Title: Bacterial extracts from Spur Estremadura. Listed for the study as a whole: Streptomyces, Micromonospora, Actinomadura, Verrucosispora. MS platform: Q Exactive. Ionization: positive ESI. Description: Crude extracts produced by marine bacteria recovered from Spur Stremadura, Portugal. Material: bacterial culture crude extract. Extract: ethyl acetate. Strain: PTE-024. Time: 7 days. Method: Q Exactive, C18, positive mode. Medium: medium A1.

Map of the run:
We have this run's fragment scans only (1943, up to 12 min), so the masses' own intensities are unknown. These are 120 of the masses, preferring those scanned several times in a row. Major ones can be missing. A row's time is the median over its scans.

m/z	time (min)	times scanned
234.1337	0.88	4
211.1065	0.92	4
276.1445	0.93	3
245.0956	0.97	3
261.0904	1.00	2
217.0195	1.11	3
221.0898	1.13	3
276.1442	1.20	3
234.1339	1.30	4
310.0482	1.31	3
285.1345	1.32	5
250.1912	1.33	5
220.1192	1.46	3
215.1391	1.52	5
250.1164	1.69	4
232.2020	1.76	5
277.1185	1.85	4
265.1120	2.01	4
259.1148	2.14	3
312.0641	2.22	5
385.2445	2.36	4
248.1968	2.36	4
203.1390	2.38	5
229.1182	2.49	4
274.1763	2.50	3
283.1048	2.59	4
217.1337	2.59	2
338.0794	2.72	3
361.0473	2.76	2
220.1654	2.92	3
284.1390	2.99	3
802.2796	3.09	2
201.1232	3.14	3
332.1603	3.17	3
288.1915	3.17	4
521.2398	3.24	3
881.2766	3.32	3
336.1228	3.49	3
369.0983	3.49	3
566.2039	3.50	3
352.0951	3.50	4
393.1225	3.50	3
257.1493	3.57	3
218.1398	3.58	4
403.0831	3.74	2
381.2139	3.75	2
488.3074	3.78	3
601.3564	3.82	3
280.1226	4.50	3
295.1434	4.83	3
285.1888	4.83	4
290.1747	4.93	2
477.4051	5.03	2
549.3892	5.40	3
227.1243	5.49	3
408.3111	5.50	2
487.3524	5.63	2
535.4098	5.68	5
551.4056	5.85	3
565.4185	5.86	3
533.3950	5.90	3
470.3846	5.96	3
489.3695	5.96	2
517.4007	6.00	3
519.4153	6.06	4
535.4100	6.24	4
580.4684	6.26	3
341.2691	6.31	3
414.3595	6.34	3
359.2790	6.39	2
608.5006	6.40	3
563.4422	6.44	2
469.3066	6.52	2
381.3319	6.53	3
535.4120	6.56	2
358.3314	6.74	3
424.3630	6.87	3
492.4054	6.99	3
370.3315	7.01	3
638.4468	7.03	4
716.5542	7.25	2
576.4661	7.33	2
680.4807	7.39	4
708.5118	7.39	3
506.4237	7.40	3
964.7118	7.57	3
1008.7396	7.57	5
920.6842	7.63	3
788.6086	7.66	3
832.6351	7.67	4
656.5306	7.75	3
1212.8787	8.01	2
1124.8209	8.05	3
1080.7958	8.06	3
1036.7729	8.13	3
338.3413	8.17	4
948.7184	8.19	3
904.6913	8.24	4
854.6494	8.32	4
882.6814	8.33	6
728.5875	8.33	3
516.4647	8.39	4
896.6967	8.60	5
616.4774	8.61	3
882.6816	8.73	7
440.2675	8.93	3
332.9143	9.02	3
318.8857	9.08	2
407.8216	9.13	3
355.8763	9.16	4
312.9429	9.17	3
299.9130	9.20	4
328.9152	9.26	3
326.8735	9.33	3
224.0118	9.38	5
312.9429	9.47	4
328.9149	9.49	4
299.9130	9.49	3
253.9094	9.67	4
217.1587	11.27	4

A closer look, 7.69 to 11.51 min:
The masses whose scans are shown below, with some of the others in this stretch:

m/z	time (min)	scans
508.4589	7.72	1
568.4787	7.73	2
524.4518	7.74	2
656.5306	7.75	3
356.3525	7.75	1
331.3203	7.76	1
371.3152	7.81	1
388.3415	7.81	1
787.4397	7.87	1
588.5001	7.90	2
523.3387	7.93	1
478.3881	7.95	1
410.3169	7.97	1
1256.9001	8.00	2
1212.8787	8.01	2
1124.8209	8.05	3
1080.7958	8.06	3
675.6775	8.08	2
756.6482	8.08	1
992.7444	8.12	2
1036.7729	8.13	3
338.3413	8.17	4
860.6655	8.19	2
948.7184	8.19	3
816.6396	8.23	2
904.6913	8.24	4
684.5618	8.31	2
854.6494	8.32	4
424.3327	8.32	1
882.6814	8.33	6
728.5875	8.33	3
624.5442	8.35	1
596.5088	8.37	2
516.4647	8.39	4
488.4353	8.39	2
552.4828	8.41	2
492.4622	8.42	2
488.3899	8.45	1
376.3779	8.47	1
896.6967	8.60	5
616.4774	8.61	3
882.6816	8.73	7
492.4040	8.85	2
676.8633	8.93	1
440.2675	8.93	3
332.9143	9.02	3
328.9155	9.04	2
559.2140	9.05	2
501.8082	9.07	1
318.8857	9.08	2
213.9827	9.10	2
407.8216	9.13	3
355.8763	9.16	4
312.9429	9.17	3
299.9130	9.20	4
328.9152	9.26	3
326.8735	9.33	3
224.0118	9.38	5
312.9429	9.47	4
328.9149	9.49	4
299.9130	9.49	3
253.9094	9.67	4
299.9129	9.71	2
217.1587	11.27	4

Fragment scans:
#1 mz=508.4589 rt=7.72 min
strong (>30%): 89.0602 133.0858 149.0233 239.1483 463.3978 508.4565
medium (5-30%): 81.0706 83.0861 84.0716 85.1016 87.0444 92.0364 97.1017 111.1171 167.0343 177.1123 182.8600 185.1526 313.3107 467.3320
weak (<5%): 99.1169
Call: Fragments with one fitting formula: 111.1171 C8H15+, 97.1017 C7H13+, 89.0602 C4H9O2+, 87.0444 C4H7O2+, 85.1016 C6H13+, 83.0861 C6H11+, 81.0706 C6H9+. No confident formula. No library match.

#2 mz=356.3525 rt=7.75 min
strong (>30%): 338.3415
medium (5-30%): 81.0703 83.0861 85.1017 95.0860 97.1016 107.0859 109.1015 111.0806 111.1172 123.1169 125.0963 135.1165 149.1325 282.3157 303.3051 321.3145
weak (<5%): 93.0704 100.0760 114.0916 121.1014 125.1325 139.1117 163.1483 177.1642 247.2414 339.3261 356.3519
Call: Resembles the [M+H]+ spectrum of FA 22:1 (m/z 339.3258); the precursor differs by +H3N. 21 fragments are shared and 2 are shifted. Ion formula C22H46NO2+. Reads as ammonia added, most simply the ammonium adduct of the same compound. The scaffold is a hypothesis.
Assigned peaks: 81.0703: C6H9+; 83.0861: C6H11+; 85.1017: C6H13+; 93.0704: C7H9+; 95.0860: C7H11+; 97.1016: C7H13+; 107.0859: C8H11+; 109.1015: C8H13+; 111.0806: C7H11O+; 111.1172: C8H15+; 114.0916: C6H12NO+; 121.1014: C9H13+; 123.1169: C9H15+; 125.1325: C9H17+; 135.1165: C10H15+; 149.1325: C11H17+; 163.1483: C12H19+; 177.1642: C13H21+; 303.3051: C22H39+ (loss of 2 H2O + NH3); 321.3145: C22H41O+ (loss of H2O + NH3); 338.3415: C22H44NO+ (loss of H2O); 356.3519: C22H46NO2+ precursor

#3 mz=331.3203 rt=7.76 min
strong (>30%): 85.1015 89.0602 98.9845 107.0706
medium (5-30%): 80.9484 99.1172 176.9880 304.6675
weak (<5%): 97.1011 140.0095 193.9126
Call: C20H43O3+; most likely C20H42O3 as [M+H]+. No structure assigned. (p = 0.98).
Assigned peaks: 85.1015: C6H13+; 97.1011: C7H13+; 99.1172: C7H15+; 107.0706: C4H11O3+
Candidates for C20H42O3 [M+H]+, with the chance of each: 2-(2-hexadecoxyethoxy)ethanol, CCCCCCCCCCCCCCCCOCCOCCO (46%); 1-O-hexadecyl-2-O-methyl-glycerol, CCCCCCCCCCCCCCCCOCC(CO)OC (6%); not listed (48%)

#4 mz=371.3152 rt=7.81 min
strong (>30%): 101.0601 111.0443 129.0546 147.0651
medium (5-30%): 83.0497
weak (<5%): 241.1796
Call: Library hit: Di(2-ethylhexyl) adipate; C22H42O4; [M+H]+; CCCCC(CC)COC(=O)CCCCC(=O)OCC(CC)CCCC.
Assigned peaks: 83.0497: C5H7O+; 101.0601: C5H9O2+; 111.0443: C6H7O2+; 129.0546: C6H9O3+; 147.0651: C6H11O4+; 241.1796: C14H25O3+ (loss of C8H18O)

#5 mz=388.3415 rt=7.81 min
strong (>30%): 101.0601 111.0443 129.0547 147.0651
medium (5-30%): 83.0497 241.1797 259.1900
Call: Comes out with scan 4, and the two masses fit one molecule, C22H42O4, as [M+H]+ there and [M+NH4]+ here. The ion is then C22H46NO4+.
Assigned peaks: 83.0497: C5H7O+; 101.0601: C5H9O2+; 111.0443: C6H7O2+; 129.0547: C6H9O3+; 147.0651: C6H11O4+; 259.1900: C14H27O4+ (loss of C8H19N)

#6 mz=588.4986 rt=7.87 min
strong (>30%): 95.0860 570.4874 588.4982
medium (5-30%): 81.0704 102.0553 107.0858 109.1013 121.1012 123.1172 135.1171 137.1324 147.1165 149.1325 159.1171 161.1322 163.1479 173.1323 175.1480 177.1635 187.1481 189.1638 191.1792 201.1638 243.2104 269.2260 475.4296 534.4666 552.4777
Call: C37H66NO4+; most likely C37H65NO4 as [M+H]+. No structure assigned. (p = 0.88).
Assigned peaks: 81.0704: C6H9+; 95.0860: C7H11+; 102.0553: C4H8NO2+; 107.0858: C8H11+; 109.1013: C8H13+; 121.1012: C9H13+; 123.1172: C9H15+; 135.1171: C10H15+; 137.1324: C10H17+; 147.1165: C11H15+; 149.1325: C11H17+; 159.1171: C12H15+; 161.1322: C12H17+; 163.1479: C12H19+; 173.1323: C13H17+; 175.1480: C13H19+; 177.1635: C13H21+; 187.1481: C14H19+; 189.1638: C14H21+; 191.1792: C14H23+; 201.1638: C15H21+; 243.2104: C18H27+; 269.2260: C20H29+; 475.4296: C35H55+; 534.4666: C37H60NO+ (loss of 3 H2O); 552.4777: C37H62NO2+ (loss of 2 H2O); 570.4874: C37H64NO3+ (loss of H2O); 588.4982: C37H66NO4+ precursor
Candidates for C37H65NO4 [M+H]+, with the chance of each: CC(=O)NCC(O)C(O)C(O)CCC(C)C1CCC2(C)C1CCC1(C)C2CCC2C3(C)CCCC(C)(C)C3CCC21C (in silico) (15%); CC(=O)OC(CN)C(O)C(O)CCC(C)C1CCC2(C)C1CCC1(C)C2CCC2C3(C)CCCC(C)(C)C3CCC21C (7%); not listed (78%)

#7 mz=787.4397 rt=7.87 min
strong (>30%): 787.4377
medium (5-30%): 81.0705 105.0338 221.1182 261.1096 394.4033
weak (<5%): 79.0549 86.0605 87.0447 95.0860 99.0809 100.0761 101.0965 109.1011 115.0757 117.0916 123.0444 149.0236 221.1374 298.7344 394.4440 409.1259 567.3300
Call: Fragments with one fitting formula: 123.0444 C7H7O2+, 117.0916 C6H13O2+, 115.0757 C6H11O2+, 109.1011 C8H13+, 101.0965 C6H13O+, 100.0761 C5H10NO+, 99.0809 C6H11O+, 95.0860 C7H11+, 87.0447 C4H7O2+, 86.0605 C4H8NO+, 81.0705 C6H9+, 79.0549 C6H7+. No confident formula. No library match.

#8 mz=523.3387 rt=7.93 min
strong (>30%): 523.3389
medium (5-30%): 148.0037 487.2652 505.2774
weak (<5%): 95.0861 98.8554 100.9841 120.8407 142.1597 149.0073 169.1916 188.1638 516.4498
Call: Fragments with one fitting formula: 142.1597 C9H20N+, 95.0861 C7H11+. No confident formula. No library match.

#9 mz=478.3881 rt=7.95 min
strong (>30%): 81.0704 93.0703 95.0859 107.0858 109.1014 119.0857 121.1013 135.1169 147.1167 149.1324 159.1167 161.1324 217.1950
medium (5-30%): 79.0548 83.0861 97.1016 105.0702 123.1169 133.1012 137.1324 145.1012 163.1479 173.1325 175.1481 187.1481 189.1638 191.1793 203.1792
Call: The ion is C29H52NO4+. (p = 0.99).
Assigned peaks: 79.0548: C6H7+; 81.0704: C6H9+; 83.0861: C6H11+; 93.0703: C7H9+; 95.0859: C7H11+; 97.1016: C7H13+; 105.0702: C8H9+; 107.0858: C8H11+; 109.1014: C8H13+; 119.0857: C9H11+; 121.1013: C9H13+; 123.1169: C9H15+; 133.1012: C10H13+; 135.1169: C10H15+; 137.1324: C10H17+; 145.1012: C11H13+; 147.1167: C11H15+; 149.1324: C11H17+; 159.1167: C12H15+; 161.1324: C12H17+; 163.1479: C12H19+; 173.1325: C13H17+; 175.1481: C13H19+; 187.1481: C14H19+; 189.1638: C14H21+; 191.1793: C14H23+; 203.1792: C15H23+; 217.1950: C16H25+

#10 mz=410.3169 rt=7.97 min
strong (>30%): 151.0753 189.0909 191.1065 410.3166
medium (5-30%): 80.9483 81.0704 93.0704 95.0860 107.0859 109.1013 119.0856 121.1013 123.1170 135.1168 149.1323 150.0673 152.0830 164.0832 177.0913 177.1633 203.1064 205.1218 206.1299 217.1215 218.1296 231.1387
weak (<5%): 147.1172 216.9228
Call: Level 4: C28H42O2+.
Assigned peaks: 81.0704: C6H9+; 93.0704: C7H9+; 95.0860: C7H11+; 107.0859: C8H11+; 109.1013: C8H13+; 119.0856: C9H11+; 121.1013: C9H13+; 123.1170: C9H15+; 135.1168: C10H15+; 147.1172: C11H15+; 149.1323: C11H17+; 150.0673: C9H10O2+•; 151.0753: C9H11O2+; 152.0830: C9H12O2+•; 177.0913: C11H13O2+; 177.1633: C13H21+; 189.0909: C12H13O2+; 191.1065: C12H15O2+; 203.1064: C13H15O2+; 205.1218: C13H17O2+; 206.1299: C13H18O2+•; 217.1215: C14H17O2+ (loss of C14H25); 231.1387: C15H19O2+ (loss of C13H23); 410.3166: C28H42O2+ precursor

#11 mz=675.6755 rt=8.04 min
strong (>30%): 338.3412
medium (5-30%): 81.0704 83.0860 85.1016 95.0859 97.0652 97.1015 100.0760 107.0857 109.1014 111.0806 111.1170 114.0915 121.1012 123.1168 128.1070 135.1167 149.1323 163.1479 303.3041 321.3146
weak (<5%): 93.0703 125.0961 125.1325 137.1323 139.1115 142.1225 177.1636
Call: The ion is C44H87N2O2+. (p = 0.99). Likely class: Fatty Acyls.
Assigned peaks: 81.0704: C6H9+; 83.0860: C6H11+; 85.1016: C6H13+; 93.0703: C7H9+; 95.0859: C7H11+; 97.0652: C6H9O+; 97.1015: C7H13+; 100.0760: C5H10NO+; 107.0857: C8H11+; 109.1014: C8H13+; 111.0806: C7H11O+; 111.1170: C8H15+; 114.0915: C6H12NO+; 121.1012: C9H13+; 123.1168: C9H15+; 125.0961: C8H13O+; 125.1325: C9H17+; 128.1070: C7H14NO+; 135.1167: C10H15+; 139.1115: C9H15O+; 149.1323: C11H17+; 163.1479: C12H19+; 303.3041: C22H39+; 321.3146: C22H41O+; 338.3412: C22H44NO+

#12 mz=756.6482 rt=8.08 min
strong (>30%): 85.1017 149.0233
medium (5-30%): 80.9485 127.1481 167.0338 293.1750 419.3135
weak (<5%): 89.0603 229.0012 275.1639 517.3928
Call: Fragments with one fitting formula: 127.1481 C9H19+, 85.1017 C6H13+. No confident formula. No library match.

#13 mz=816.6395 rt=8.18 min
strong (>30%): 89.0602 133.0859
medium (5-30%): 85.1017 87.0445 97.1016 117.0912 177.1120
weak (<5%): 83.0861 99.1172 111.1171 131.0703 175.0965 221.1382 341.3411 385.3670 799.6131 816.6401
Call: C42H90NO13+; most likely C42H86O13 as [M+NH4]+. No structure assigned. (p = 0.97). Likely class: Organooxygen compounds.
Assigned peaks: 83.0861: C6H11+; 85.1017: C6H13+; 87.0445: C4H7O2+; 89.0602: C4H9O2+; 97.1016: C7H13+; 111.1171: C8H15+; 117.0912: C6H13O2+; 133.0859: C6H13O3+; 177.1120: C8H17O4+; 816.6401: C42H90NO13+ precursor

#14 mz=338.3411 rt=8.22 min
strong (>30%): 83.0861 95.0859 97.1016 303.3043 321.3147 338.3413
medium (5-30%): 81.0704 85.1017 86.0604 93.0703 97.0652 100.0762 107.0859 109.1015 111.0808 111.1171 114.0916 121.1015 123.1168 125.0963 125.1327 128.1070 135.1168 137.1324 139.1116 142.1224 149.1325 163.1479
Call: C22H44NO+; most likely C22H43NO as [M+H]+. No structure assigned. (p = 0.97).
Assigned peaks: 81.0704: C6H9+; 83.0861: C6H11+; 85.1017: C6H13+; 86.0604: C4H8NO+; 93.0703: C7H9+; 95.0859: C7H11+; 97.0652: C6H9O+; 97.1016: C7H13+; 100.0762: C5H10NO+; 107.0859: C8H11+; 109.1015: C8H13+; 111.0808: C7H11O+; 111.1171: C8H15+; 114.0916: C6H12NO+; 121.1015: C9H13+; 123.1168: C9H15+; 125.0963: C8H13O+; 125.1327: C9H17+; 128.1070: C7H14NO+; 135.1168: C10H15+; 137.1324: C10H17+; 139.1116: C9H15O+ (loss of C13H29N); 142.1224: C8H16NO+ (loss of C14H28); 149.1325: C11H17+; 163.1479: C12H19+; 303.3043: C22H39+ (loss of H2O + NH3); 321.3147: C22H41O+ (loss of NH3); 338.3413: C22H44NO+ precursor

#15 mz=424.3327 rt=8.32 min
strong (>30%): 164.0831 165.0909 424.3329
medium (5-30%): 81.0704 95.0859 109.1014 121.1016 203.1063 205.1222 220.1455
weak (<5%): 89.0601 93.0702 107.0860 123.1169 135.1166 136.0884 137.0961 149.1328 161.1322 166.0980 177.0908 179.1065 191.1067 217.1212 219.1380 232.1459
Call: Formula only (level 4): ion C29H44O2+; adduct uncertain.
Assigned peaks: 81.0704: C6H9+; 95.0859: C7H11+; 107.0860: C8H11+; 109.1014: C8H13+; 121.1016: C9H13+; 135.1166: C10H15+; 164.0831: C10H12O2+•; 165.0909: C10H13O2+; 203.1063: C13H15O2+; 205.1222: C13H17O2+; 424.3329: C29H44O2+ precursor

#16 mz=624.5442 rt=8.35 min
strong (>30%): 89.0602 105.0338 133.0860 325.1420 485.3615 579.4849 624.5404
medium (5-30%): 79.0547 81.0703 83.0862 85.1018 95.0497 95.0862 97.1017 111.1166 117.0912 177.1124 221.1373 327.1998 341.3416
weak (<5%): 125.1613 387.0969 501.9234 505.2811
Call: C34H74NO8+; most likely C34H70O8 as [M+NH4]+. No structure assigned. (p = 0.90).
Assigned peaks: 79.0547: C6H7+; 81.0703: C6H9+; 83.0862: C6H11+; 85.1018: C6H13+; 95.0497: C6H7O+; 95.0862: C7H11+; 97.1017: C7H13+; 105.0338: C7H5O+; 111.1166: C8H15+; 117.0912: C6H13O2+; 327.1998: C14H31O8+; 341.3416: C22H45O2+; 579.4849: C32H67O8+ (loss of C2H7N); 624.5404: C34H74NO8+ precursor
Candidates for C34H70O8 [M+NH4]+, with the chance of each: CCCCCCCCCCCCCCCCCCCCOCCOCCOCCOCCOCCOCCOCCO (in silico) (16%); CC(C)CCCC(C)CCCC(C)CCCC(C)CCOCCOCCOCCOCCOCCOCCOCCO (6%); not listed (78%)

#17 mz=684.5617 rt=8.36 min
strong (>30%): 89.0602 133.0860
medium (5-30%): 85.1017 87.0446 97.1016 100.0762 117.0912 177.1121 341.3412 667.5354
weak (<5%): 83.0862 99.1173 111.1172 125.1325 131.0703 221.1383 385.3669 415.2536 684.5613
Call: The ion is C36H78NO10+. (p = 0.99).
Assigned peaks: 83.0862: C6H11+; 85.1017: C6H13+; 87.0446: C4H7O2+; 97.1016: C7H13+; 111.1172: C8H15+; 117.0912: C6H13O2+; 341.3412: C22H45O2+; 667.5354: C36H75O10+ (loss of NH3); 684.5613: C36H78NO10+ precursor

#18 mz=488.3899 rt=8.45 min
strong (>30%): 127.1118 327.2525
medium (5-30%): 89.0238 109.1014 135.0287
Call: Fragments with one fitting formula: 109.1014 C8H13+, 89.0238 C3H5O3+. No confident formula. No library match.

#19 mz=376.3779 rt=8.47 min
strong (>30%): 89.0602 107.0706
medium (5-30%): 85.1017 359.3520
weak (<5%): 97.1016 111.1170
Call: C22H50NO3+; most likely C22H46O3 as [M+NH4]+. No structure assigned. (p = 0.94).
Assigned peaks: 85.1017: C6H13+; 107.0706: C4H11O3+; 359.3520: C22H47O3+ (loss of NH3)
Candidates for C22H46O3 [M+NH4]+, with the chance of each: 2-(2-octadecoxyethoxy)ethanol, CCCCCCCCCCCCCCCCCCOCCOCCO (42%); 2-[2-(16-methylheptadecoxy)ethoxy]ethanol, CC(C)CCCCCCCCCCCCCCCOCCOCCO (16%); not listed (42%)

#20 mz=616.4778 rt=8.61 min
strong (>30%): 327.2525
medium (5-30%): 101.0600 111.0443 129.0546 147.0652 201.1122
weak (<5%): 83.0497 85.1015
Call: C34H66NO8+; most likely C34H62O8 as [M+NH4]+. No structure assigned. (p = 0.98).
Assigned peaks: 85.1015: C6H13+; 101.0600: C5H9O2+; 111.0443: C6H7O2+; 129.0546: C6H9O3+; 147.0652: C6H11O4+; 201.1122: C10H17O4+; 327.2525: C19H35O4+

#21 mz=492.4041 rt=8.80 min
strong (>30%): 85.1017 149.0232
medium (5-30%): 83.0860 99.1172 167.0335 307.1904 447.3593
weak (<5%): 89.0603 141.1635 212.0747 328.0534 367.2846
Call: C30H54NO4+; most likely C30H50O4 as [M+NH4]+. No structure assigned. (p = 0.94). Likely class: Benzene and substituted derivatives.
Assigned peaks: 83.0860: C6H11+; 85.1017: C6H13+; 99.1172: C7H15+; 141.1635: C10H21+; 149.0232: C8H5O3+; 167.0335: C8H7O4+; 307.1904: C18H27O4+ (loss of C12H27N)
Candidates for C30H50O4 [M+NH4]+, with the chance of each: Diundecyl phthalate, CCCCCCCCCCCOC(=O)c1ccccc1C(=O)OCCCCCCCCCCC (4%); bis(9-methyldecyl) benzene-1,4-dicarboxylate, CC(C)CCCCCCCCOC(=O)c1ccc(C(=O)OCCCCCCCCC(C)C)cc1 (3%); CCCCCCCCCCCCOC(=O)c1ccc(C(=O)OCCCCCCCCCC)cc1 (in silico) (3%); not listed (90%)

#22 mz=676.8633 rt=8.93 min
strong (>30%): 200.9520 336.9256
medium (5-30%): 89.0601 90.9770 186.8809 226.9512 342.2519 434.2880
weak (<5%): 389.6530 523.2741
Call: Reads as inorganic or metal-containing ion. (p = 0.80)

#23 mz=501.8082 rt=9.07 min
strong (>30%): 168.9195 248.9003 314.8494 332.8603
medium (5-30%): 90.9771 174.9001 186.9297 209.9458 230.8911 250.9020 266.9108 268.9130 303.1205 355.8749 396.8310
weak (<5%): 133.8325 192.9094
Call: Reads as inorganic or metal-containing ion. (p = 0.80)

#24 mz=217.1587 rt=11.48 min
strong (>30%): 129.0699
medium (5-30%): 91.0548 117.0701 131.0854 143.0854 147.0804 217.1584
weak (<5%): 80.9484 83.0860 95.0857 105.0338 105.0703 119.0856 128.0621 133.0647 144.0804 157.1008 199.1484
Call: The ion is C15H21O+. (p = 1.00).
Assigned peaks: 91.0548: C7H7+ (loss of C8H14O); 95.0857: C7H11+ (loss of C8H10O); 117.0701: C9H9+ (loss of C6H12O); 129.0699: C10H9+ (loss of C5H12O); 131.0854: C10H11+ (loss of C5H10O); 143.0854: C11H11+ (loss of C4H10O); 147.0804: C10H11O+ (loss of C5H10); 217.1584: C15H21O+ precursor

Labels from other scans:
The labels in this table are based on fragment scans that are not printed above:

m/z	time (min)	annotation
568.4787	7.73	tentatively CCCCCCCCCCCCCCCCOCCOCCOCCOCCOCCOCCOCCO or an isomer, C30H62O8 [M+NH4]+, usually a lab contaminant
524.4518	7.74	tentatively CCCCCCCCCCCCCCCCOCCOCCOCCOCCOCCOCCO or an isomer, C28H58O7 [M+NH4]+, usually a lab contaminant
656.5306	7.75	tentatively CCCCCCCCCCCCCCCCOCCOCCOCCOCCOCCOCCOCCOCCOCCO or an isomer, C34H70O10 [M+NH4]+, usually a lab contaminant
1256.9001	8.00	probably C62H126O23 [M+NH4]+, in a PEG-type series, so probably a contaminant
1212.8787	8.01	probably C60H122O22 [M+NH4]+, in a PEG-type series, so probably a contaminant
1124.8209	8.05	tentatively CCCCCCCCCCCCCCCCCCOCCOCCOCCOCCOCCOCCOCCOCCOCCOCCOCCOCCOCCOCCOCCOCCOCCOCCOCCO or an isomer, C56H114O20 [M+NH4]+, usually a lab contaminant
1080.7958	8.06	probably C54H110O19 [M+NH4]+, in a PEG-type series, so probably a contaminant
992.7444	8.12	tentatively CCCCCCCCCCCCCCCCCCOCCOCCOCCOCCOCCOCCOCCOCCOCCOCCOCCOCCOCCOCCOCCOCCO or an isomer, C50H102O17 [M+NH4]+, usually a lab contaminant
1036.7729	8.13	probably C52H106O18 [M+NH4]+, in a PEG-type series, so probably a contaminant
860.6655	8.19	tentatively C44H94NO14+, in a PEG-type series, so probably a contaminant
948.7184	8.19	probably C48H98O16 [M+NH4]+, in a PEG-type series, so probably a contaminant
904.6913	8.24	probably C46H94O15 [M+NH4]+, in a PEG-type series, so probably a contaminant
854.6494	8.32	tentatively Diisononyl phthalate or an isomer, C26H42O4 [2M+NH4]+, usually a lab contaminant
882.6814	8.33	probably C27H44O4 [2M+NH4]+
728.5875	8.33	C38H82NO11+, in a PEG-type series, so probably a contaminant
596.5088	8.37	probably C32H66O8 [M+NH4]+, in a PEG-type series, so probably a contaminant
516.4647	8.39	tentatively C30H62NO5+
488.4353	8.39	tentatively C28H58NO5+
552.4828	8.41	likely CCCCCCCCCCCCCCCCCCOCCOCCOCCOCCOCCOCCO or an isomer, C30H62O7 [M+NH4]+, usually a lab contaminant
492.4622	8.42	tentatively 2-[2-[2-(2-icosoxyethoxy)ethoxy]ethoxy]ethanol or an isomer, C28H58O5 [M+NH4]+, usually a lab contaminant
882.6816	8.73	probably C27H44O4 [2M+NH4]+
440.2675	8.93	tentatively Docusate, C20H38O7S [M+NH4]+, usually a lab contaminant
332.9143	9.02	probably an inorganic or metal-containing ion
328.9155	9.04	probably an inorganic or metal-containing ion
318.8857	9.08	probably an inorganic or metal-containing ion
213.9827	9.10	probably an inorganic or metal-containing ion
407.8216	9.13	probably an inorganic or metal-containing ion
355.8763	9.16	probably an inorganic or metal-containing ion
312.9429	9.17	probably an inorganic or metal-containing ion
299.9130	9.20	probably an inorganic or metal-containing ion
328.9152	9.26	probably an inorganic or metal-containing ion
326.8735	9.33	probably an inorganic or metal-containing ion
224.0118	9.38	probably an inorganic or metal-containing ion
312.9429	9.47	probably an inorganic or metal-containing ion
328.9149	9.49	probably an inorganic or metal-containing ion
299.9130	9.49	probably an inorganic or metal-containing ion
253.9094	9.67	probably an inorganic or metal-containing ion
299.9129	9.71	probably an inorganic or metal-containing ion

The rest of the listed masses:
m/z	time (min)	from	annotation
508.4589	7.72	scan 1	unlabelled
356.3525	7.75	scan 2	C22H46NO2+
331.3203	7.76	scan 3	probably C20H42O3 [M+H]+
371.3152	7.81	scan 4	putatively Di(2-ethylhexyl) adipate, C22H42O4 [M+H]+, usually a lab contaminant
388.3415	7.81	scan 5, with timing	probably [M+NH4]+ of the molecule that gives 371.3152 (putatively Di(2-ethylhexyl) adipate), usually a lab contaminant
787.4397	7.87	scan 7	unlabelled
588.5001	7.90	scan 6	probably C37H65NO4 [M+H]+
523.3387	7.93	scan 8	unlabelled
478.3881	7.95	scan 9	C29H52NO4+
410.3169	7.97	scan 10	C28H42O2+
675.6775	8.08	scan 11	C44H87N2O2+
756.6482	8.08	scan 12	unlabelled
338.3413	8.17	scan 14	probably C22H43NO [M+H]+
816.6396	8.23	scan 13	probably C42H86O13 [M+NH4]+, in a PEG-type series, so probably a contaminant
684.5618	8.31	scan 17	C36H78NO10+, in a PEG-type series, so probably a contaminant
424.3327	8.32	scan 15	C29H44O2+
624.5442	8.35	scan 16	probably C34H70O8 [M+NH4]+
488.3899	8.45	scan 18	unlabelled
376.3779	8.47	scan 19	probably C22H46O3 [M+NH4]+
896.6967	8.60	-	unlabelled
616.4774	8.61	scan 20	probably C34H62O8 [M+NH4]+
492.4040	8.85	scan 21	probably C30H50O4 [M+NH4]+
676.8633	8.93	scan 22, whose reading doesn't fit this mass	unlabelled
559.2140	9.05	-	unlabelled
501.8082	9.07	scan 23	probably an inorganic or metal-containing ion
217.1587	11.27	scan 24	C15H21O+

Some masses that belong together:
- At 7.81 min, 2 masses probably come from one molecule, putatively Di(2-ethylhexyl) adipate (C22H42O4), usually a lab contaminant: 371.3152 [M+H]+ and 388.3415 [M+NH4]+.